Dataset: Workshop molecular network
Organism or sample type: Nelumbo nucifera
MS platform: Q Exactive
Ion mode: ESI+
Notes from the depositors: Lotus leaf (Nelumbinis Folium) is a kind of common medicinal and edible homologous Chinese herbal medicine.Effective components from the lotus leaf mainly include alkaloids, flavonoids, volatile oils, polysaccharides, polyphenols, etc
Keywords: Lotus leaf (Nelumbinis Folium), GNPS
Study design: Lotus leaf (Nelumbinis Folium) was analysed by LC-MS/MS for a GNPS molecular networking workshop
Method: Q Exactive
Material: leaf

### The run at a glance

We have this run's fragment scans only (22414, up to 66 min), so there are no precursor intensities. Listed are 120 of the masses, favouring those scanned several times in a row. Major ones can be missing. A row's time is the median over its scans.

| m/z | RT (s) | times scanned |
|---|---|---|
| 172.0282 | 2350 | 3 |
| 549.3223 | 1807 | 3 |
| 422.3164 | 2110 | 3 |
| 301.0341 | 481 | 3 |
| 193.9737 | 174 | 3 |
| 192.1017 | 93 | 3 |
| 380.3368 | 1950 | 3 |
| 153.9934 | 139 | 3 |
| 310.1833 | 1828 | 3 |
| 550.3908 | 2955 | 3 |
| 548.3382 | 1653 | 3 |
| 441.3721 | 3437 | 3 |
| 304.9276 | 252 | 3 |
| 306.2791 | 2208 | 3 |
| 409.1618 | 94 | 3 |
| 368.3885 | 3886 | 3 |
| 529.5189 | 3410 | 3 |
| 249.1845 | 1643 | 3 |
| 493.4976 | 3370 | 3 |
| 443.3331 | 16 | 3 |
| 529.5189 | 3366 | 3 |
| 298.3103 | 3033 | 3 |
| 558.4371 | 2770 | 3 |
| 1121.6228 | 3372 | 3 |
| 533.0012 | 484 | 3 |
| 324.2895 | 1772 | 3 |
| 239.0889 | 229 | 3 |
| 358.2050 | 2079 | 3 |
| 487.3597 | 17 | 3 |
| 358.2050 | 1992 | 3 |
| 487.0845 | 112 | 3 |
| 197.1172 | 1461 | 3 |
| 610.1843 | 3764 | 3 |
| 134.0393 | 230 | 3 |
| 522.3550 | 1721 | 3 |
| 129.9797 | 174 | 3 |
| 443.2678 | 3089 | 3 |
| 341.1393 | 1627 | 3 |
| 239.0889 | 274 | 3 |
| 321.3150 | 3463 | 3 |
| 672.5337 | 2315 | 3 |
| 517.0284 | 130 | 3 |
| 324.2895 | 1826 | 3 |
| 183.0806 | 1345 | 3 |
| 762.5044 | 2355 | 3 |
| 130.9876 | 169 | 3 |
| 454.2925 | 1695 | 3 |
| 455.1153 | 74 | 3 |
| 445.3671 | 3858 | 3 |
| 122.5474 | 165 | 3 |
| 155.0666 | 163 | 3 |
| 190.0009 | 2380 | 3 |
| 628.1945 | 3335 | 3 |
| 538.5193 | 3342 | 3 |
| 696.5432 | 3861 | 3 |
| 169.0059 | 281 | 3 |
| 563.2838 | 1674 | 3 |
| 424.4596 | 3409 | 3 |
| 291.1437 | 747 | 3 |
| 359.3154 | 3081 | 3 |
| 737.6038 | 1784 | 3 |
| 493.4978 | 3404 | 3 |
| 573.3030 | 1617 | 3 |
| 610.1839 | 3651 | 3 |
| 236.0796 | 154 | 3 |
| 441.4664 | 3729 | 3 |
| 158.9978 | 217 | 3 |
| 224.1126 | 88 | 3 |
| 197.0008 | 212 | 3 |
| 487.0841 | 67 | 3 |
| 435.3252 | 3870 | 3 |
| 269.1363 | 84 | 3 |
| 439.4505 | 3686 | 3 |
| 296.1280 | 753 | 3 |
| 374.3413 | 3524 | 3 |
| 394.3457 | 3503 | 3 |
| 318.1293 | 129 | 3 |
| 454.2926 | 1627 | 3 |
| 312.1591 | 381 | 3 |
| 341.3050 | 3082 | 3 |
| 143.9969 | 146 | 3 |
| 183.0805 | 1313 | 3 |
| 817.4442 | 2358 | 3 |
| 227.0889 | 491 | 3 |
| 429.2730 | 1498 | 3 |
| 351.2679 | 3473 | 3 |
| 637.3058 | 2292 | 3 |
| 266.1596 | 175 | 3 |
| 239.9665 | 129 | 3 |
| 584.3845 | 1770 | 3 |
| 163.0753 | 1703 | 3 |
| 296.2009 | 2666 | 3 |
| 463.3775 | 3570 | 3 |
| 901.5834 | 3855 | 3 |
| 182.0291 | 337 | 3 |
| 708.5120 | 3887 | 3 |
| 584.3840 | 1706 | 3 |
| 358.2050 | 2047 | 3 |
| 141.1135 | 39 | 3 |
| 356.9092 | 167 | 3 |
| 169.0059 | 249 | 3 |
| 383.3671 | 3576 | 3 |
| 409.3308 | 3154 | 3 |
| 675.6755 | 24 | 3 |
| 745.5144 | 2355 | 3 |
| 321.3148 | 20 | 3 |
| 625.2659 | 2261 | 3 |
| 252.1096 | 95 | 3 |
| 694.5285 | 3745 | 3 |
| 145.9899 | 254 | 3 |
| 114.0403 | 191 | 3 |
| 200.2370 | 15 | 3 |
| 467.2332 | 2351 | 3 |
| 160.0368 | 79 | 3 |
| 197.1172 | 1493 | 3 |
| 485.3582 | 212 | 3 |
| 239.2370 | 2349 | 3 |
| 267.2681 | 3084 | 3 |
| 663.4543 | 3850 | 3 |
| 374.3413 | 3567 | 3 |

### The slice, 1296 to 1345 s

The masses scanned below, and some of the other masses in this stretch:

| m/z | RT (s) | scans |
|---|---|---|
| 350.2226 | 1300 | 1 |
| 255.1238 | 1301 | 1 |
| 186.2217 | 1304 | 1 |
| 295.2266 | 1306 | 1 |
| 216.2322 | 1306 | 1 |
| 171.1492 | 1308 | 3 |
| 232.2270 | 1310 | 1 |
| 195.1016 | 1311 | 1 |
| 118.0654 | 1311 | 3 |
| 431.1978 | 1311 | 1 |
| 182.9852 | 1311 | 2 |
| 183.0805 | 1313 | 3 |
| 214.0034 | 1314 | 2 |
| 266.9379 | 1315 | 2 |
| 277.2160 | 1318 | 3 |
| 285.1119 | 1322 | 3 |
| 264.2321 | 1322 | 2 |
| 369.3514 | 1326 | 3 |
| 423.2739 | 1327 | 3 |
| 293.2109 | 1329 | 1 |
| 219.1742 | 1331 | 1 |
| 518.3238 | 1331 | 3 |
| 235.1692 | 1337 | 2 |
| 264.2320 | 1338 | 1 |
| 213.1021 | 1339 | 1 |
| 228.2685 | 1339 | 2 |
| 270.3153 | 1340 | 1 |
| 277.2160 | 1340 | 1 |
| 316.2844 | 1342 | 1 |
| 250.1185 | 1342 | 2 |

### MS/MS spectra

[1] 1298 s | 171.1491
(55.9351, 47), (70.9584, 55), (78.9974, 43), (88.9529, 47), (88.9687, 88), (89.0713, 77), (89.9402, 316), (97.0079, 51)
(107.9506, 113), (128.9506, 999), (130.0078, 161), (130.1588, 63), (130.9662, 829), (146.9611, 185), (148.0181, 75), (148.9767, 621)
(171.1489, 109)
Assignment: Tentative composition C9H19N2O+. The call may need more than this one scan. Much of the strong signal is not assigned to this ion.

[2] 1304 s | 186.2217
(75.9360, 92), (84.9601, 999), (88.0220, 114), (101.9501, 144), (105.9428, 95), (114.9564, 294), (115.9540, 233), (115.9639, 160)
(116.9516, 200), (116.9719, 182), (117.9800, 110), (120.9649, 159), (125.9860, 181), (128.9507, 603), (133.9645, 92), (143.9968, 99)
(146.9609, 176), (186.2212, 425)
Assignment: Likely inorganic or metal-containing ion. Confidence 0.80.

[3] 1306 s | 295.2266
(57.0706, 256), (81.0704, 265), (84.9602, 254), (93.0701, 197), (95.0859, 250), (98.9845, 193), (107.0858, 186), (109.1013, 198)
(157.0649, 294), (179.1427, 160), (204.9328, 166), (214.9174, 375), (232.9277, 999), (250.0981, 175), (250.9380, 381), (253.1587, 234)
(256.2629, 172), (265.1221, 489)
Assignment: Likely formula C18H30O3 ([M+H]+, ion C18H31O3+). Much of the strong signal is not assigned to this ion.

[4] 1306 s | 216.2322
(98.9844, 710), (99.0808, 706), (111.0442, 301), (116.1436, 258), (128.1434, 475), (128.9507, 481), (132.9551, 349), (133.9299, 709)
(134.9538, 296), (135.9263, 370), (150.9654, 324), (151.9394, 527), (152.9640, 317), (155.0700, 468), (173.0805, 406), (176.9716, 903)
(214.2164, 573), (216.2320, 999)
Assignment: Tentative composition C13H30NO+. The call may need more than this one scan. Much of the strong signal is not assigned to this ion.

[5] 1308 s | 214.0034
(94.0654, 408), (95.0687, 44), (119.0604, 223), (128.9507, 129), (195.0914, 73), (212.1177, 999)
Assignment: Unassigned.

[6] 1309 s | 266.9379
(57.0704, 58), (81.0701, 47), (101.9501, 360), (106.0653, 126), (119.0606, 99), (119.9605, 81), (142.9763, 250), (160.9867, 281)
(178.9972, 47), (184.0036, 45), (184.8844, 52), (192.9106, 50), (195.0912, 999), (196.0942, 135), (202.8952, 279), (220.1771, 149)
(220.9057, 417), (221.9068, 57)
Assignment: Unknown.

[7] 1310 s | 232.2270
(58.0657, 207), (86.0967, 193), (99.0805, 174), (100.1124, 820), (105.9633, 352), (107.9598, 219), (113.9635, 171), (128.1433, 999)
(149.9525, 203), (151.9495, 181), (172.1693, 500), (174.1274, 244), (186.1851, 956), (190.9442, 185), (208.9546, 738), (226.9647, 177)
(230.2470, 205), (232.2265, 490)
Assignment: Tentative composition C13H30NO2+. Confidence 0.79.
Fragment ions:
  232.2265: C13H30NO2+ precursor
  186.1851: C11H24NO+ (loss of C2H6O)
  172.1693: C10H22NO+ (loss of C3H8O)
  128.1433: C8H18N+
  100.1124: C6H14N+
  99.0805: C6H11O+
  86.0967: C5H12N+
  58.0657: C3H8N+

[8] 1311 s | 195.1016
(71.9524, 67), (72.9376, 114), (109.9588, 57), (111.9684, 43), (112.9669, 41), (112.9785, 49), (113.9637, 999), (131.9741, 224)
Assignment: Tentative composition C11H15O3+. Much of the strong signal is not assigned to this ion.

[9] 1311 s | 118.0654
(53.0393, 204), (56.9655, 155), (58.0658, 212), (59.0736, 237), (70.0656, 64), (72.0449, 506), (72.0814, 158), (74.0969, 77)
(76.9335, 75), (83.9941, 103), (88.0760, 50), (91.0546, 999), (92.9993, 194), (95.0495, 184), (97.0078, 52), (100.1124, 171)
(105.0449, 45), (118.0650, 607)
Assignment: Composition C8H8N+; not identified further.

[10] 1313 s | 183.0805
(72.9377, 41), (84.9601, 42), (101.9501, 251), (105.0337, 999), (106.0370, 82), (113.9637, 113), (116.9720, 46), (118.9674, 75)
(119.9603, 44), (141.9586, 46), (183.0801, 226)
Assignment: Likely formula C13H10O ([M+H]+, ion C13H11O+). Confidence 0.99. Class: Benzene and substituted derivatives.
Structure candidates for C13H10O [M+H]+, most likely first:
  Benzophenone, O=C(c1ccccc1)c1ccccc1 (22%)
  none of these (78%)
Fragment ions:
  183.0801: C13H11O+ precursor
  105.0337: C7H5O+ (loss of C6H6)

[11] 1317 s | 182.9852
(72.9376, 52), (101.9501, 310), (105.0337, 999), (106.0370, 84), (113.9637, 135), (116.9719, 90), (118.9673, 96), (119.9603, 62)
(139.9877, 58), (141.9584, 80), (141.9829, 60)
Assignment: Likely inorganic or metal-containing ion. Confidence 0.65.

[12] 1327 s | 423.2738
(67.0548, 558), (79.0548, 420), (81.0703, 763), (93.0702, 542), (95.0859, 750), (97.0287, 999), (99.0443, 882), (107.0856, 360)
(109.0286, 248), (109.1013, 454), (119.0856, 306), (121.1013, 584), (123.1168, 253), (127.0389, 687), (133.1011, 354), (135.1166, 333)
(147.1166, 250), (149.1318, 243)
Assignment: Composition C24H39O6+; not identified further. Confidence 0.98.
Fragment ions:
  149.1318: C11H17+
  147.1166: C11H15+
  135.1166: C10H15+
  133.1011: C10H13+
  127.0389: C6H7O3+
  123.1168: C9H15+
  121.1013: C9H13+
  119.0856: C9H11+
  109.1013: C8H13+
  109.0286: C6H5O2+
  107.0856: C8H11+
  99.0443: C5H7O2+
  97.0287: C5H5O2+
  95.0859: C7H11+
  93.0702: C7H9+
  81.0703: C6H9+
  79.0548: C6H7+
  67.0548: C5H7+

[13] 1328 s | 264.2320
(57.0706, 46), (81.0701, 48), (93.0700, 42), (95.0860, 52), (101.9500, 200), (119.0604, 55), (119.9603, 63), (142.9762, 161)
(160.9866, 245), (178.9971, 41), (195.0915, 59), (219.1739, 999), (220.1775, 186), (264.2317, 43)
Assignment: Composition C17H30NO+; not identified further. Confidence 0.92. Class: Benzene and substituted derivatives.
Fragment ions:
  264.2317: C17H30NO+ precursor
  219.1739: C15H23O+ (loss of C2H7N)
  95.0860: C7H11+
  93.0700: C7H9+
  81.0701: C6H9+
  57.0706: C4H9+

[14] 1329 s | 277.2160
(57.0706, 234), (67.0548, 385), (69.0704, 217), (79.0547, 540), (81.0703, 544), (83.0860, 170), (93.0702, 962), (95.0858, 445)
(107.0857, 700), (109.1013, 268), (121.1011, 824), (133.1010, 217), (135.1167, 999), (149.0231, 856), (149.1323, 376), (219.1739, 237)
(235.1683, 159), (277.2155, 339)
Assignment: Composition C18H29O2+; not identified further. Confidence 1.00. Class: Fatty Acyls.
Fragment ions:
  277.2155: C18H29O2+ precursor
  219.1739: C15H23O+ (loss of C3H6O)
  149.1323: C11H17+
  135.1167: C10H15+
  133.1010: C10H13+
  121.1011: C9H13+
  109.1013: C8H13+
  107.0857: C8H11+
  95.0858: C7H11+
  93.0702: C7H9+
  83.0860: C6H11+
  81.0703: C6H9+
  79.0547: C6H7+
  69.0704: C5H9+
  67.0548: C5H7+
  57.0706: C4H9+

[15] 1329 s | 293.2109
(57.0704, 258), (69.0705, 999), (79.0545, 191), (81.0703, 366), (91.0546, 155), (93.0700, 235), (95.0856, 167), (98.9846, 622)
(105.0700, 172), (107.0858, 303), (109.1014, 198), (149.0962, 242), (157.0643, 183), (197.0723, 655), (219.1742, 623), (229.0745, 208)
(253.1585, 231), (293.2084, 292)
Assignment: Composition C18H29O3+; not identified further. Confidence 1.00.
Fragment ions:
  293.2084: C18H29O3+ precursor
  219.1742: C15H23O+ (loss of C3H6O2)
  157.0643: C11H9O+
  149.0962: C10H13O+
  109.1014: C8H13+
  107.0858: C8H11+
  105.0700: C8H9+
  95.0856: C7H11+
  93.0700: C7H9+
  91.0546: C7H7+
  81.0703: C6H9+
  79.0545: C6H7+
  69.0705: C5H9+
  57.0704: C4H9+

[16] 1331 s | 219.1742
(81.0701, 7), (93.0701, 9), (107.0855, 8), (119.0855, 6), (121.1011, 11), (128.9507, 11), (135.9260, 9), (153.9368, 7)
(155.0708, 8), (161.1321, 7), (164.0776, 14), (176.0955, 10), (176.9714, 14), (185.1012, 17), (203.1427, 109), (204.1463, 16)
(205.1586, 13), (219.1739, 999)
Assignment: Composition C15H23O+; not identified further. Confidence 1.00.
Structure candidates for C15H24O2 [M+H-H2O]+, most likely first:
  3,5-Di-tert-butyl-4-hydroxybenzyl alcohol, CC(C)(C)c1cc(CO)cc(C(C)(C)C)c1O (29%)
  2,6-di-tert-butyl-4-methoxyphenol, COc1cc(C(C)(C)C)c(O)c(C(C)(C)C)c1 (5%)
  none of these (66%)
Fragment ions:
  219.1739: C15H23O+ precursor
  205.1586: C14H21O+ (loss of CH2)
  203.1427: C14H19O+ (loss of CH4)
  161.1321: C12H17+ (loss of C3H6O)
  121.1011: C9H13+ (loss of C6H10O)
  119.0855: C9H11+
  107.0855: C8H11+
  93.0701: C7H9+
  81.0701: C6H9+

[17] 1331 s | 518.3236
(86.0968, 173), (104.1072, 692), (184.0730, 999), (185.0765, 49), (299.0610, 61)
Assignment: LPC 18:3, C26H48NO7P, [M+H]+; lysophosphatidylcholine by its class-specific fragments. The chain is known only by its carbons and double bonds.
Fragment ions:
  184.0730: C5H15NO4P+
  104.1072: C5H14NO+
  86.0968: C5H12N+

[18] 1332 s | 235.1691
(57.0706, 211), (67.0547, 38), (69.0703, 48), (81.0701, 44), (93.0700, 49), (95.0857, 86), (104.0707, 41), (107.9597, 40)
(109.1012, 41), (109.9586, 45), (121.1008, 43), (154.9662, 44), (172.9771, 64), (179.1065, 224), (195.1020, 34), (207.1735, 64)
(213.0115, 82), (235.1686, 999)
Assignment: Composition C15H23O2+; not identified further. Confidence 0.99.
Fragment ions:
  235.1686: C15H23O2+ precursor
  179.1065: C11H15O2+ (loss of C4H8)
  121.1008: C9H13+
  109.1012: C8H13+
  95.0857: C7H11+
  93.0700: C7H9+
  81.0701: C6H9+
  69.0703: C5H9+
  67.0547: C5H7+
  57.0706: C4H9+

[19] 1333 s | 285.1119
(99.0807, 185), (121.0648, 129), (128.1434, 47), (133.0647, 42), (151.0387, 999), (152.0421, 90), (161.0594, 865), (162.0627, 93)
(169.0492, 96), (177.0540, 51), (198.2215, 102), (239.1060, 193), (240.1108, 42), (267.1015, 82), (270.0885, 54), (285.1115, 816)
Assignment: Likely formula C17H16O4 ([M+H]+, ion C17H17O4+). Confidence 0.99.
Structure candidates for C17H16O4 [M+H]+, most likely first:
  Isoliquiritigenin 4,4'-dimethyl ether, COc1ccc(C=CC(=O)c2ccc(OC)cc2O)cc1 (6%)
  COc1ccc(C2CC(=O)c3ccc(OC)cc3O2)cc1 (4%)
  none of these (90%)
Fragment ions:
  285.1115: C17H17O4+ precursor
  267.1015: C17H15O3+ (loss of H2O)
  239.1060: C16H15O2+ (loss of CH2O2)
  177.0540: C10H9O3+
  169.0492: C8H9O4+
  161.0594: C10H9O2+
  151.0387: C8H7O3+
  133.0647: C9H9O+
  121.0648: C8H9O+
  99.0807: C6H11O+

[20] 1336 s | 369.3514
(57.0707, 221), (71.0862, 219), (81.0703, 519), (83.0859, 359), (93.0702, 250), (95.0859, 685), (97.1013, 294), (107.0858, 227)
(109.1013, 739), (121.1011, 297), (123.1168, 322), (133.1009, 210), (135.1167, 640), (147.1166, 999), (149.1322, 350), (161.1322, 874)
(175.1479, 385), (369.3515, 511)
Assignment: Composition C27H45+; not identified further. Confidence 1.00. Class: Steroids and steroid derivatives.
Structure candidates, most likely first:
  Cholestan-3-One, CC(C)CCCC(C)C1CCC2C3CCC4CC(=O)CCC4(C)C3CCC12C as [M+H-H2O]+ (18%)
  5-beta-cholestan-3-beta,6-beta-diol, CC(C)CCCC(C)C1CCC2C3CC(O)C4CC(O)CCC4(C)C3CCC12C as [M+H-2H2O]+ (7%)
  5beta-cholestane-3alpha,7alpha-diol, CC(C)CCCC(C)C1CCC2C3C(O)CC4CC(O)CCC4(C)C3CCC12C as [M+H-2H2O]+ (6%)
  5alpha-Hydroxycholesterol, CC(C)CCCC(C)C1CCC2C3CCC4(O)CC(O)CCC4(C)C3CCC12C as [M+H-2H2O]+ (6%)
  CC(C)CCCC(C)C1CCC2C3CCC4CC(O)CC(O)C4(C)C3CCC12C as [M+H-2H2O]+ (5%)
  none of these (58%)
Fragment ions:
  369.3515: C27H45+ precursor
  175.1479: C13H19+
  161.1322: C12H17+
  149.1322: C11H17+
  147.1166: C11H15+
  135.1167: C10H15+
  133.1009: C10H13+
  123.1168: C9H15+
  121.1011: C9H13+
  109.1013: C8H13+
  107.0858: C8H11+
  97.1013: C7H13+
  95.0859: C7H11+
  93.0702: C7H9+
  83.0859: C6H11+
  81.0703: C6H9+
  71.0862: C5H11+
  57.0707: C4H9+

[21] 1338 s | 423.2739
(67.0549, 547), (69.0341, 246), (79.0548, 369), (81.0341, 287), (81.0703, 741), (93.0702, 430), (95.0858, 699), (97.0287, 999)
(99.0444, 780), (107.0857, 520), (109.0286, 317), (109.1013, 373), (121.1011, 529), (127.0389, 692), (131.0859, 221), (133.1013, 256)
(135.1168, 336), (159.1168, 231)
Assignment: Composition C24H39O6+; not identified further. Confidence 0.98.
Fragment ions:
  159.1168: C12H15+
  135.1168: C10H15+
  133.1013: C10H13+
  131.0859: C10H11+
  127.0389: C6H7O3+
  121.1011: C9H13+
  109.1013: C8H13+
  109.0286: C6H5O2+
  107.0857: C8H11+
  99.0444: C5H7O2+
  97.0287: C5H5O2+
  95.0858: C7H11+
  93.0702: C7H9+
  81.0703: C6H9+
  81.0341: C5H5O+
  79.0548: C6H7+
  69.0341: C4H5O+
  67.0549: C5H7+

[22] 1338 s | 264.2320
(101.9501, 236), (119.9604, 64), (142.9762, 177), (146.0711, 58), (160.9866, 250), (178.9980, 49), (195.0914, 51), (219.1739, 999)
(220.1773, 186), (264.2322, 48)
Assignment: Composition C17H30NO+; not identified further. Confidence 0.92. Class: Benzene and substituted derivatives.
Fragment ions:
  264.2322: C17H30NO+ precursor
  219.1739: C15H23O+ (loss of C2H7N)

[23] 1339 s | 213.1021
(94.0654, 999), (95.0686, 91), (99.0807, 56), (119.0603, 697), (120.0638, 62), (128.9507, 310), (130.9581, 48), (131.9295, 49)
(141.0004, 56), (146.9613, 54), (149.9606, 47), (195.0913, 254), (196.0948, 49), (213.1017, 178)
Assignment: [M+H]+ of C13H12N2O, probably 1,3-Diphenylurea, O=C(Nc1ccccc1)Nc1ccccc1. Confidence 0.73. Class: Benzene and substituted derivatives.
Structure candidates for C13H12N2O [M+H]+, most likely first:
  1,3-Diphenylurea, O=C(Nc1ccccc1)Nc1ccccc1 (73%)
  none of these (27%)
Fragment ions:
  213.1017: C13H13N2O+ precursor
  195.0913: C13H11N2+ (loss of H2O)
  119.0603: C7H7N2+ (loss of C6H6O)
  94.0654: C6H8N+

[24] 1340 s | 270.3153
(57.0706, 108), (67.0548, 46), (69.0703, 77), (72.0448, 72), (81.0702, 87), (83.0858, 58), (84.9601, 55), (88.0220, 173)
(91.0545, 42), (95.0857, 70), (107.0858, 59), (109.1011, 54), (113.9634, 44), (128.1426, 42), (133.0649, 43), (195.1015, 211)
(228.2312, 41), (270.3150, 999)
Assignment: Tentative composition C18H40N+.

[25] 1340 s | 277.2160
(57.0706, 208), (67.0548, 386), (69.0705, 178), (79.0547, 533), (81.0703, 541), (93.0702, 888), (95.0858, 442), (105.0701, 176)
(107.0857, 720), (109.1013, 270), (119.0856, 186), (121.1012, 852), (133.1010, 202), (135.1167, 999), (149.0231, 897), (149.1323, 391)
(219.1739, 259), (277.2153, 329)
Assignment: Composition C18H29O2+; not identified further. Confidence 1.00. Class: Fatty Acyls.
Fragment ions:
  277.2153: C18H29O2+ precursor
  219.1739: C15H23O+ (loss of C3H6O)
  149.1323: C11H17+
  135.1167: C10H15+
  133.1010: C10H13+
  121.1012: C9H13+
  119.0856: C9H11+
  109.1013: C8H13+
  107.0857: C8H11+
  105.0701: C8H9+
  95.0858: C7H11+
  93.0702: C7H9+
  81.0703: C6H9+
  79.0547: C6H7+
  69.0705: C5H9+
  67.0548: C5H7+
  57.0706: C4H9+

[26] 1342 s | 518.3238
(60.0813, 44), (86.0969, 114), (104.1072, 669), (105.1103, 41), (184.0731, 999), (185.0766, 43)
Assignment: Lipid: LPC 18:3 (C26H48NO7P, [M+H]+).
Fragment ions:
  184.0731: C5H15NO4P+
  104.1072: C5H14NO+
  86.0969: C5H12N+
  60.0813: C3H10N+

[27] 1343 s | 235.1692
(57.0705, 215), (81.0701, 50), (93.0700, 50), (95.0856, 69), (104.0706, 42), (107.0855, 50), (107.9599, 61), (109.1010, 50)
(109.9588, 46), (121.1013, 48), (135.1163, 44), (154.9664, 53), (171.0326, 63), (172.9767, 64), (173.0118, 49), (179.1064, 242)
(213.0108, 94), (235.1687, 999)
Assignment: Composition C15H23O2+; not identified further. Confidence 1.00.
Fragment ions:
  235.1687: C15H23O2+ precursor
  179.1064: C11H15O2+ (loss of C4H8)
  135.1163: C10H15+
  121.1013: C9H13+
  109.1010: C8H13+
  107.0855: C8H11+
  95.0856: C7H11+
  93.0700: C7H9+
  81.0701: C6H9+
  57.0705: C4H9+

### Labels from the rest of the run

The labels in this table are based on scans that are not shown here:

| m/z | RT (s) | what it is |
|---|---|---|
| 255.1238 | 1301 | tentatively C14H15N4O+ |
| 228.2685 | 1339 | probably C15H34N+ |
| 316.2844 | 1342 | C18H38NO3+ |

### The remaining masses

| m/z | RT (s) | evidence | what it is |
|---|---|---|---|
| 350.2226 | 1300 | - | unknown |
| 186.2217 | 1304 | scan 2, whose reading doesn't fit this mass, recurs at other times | unknown (perhaps background, or a peak's tail) |
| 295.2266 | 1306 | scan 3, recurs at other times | probably C18H30O3 [M+H]+ (the spectrum may be mixed) (perhaps background, or a peak's tail) |
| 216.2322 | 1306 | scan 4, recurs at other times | tentatively C13H30NO+ (the spectrum may be mixed) (perhaps background, or a peak's tail) |
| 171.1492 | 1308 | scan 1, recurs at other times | tentatively C9H19N2O+ (the spectrum may be mixed) (perhaps background, or a peak's tail) |
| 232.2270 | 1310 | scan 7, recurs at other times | tentatively C13H30NO2+ (perhaps background, or a peak's tail) |
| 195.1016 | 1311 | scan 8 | tentatively C11H15O3+ (the spectrum may be mixed) |
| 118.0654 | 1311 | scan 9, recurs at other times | probably C8H8N+ (perhaps background, or a peak's tail) |
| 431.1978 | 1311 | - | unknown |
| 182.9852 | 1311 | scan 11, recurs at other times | probably an inorganic or metal-containing ion (perhaps background, or a peak's tail) |
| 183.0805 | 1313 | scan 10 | probably C13H10O [M+H]+ |
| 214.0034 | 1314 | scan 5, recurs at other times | unknown (perhaps background, or a peak's tail) |
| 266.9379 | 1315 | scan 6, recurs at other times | unknown (perhaps background, or a peak's tail) |
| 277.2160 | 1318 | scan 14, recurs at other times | C18H29O2+ (perhaps background, or a peak's tail) |
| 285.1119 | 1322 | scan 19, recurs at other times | probably C17H16O4 [M+H]+ (perhaps background, or a peak's tail) |
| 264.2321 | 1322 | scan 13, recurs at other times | C17H30NO+ (perhaps background, or a peak's tail) |
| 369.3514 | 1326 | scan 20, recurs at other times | C27H45+ (perhaps background, or a peak's tail) |
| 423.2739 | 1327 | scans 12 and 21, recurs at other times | C24H39O6+ (perhaps background, or a peak's tail) |
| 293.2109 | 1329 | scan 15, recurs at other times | C18H29O3+ (perhaps background, or a peak's tail) |
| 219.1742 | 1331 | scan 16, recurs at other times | C15H23O+ (perhaps background, or a peak's tail) |
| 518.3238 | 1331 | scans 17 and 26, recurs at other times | LPC 18:3, C26H48NO7P [M+H]+ (perhaps background, or a peak's tail) |
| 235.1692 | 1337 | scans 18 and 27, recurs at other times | C15H23O2+ (perhaps background, or a peak's tail) |
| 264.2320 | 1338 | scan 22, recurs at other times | C17H30NO+ (perhaps background, or a peak's tail) |
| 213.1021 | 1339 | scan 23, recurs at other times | likely 1,3-Diphenylurea, C13H12N2O [M+H]+, usually a lab contaminant (perhaps background, or a peak's tail) |
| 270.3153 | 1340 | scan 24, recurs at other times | tentatively C18H40N+ (perhaps background, or a peak's tail) |
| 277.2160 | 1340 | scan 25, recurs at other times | C18H29O2+ (perhaps background, or a peak's tail) |
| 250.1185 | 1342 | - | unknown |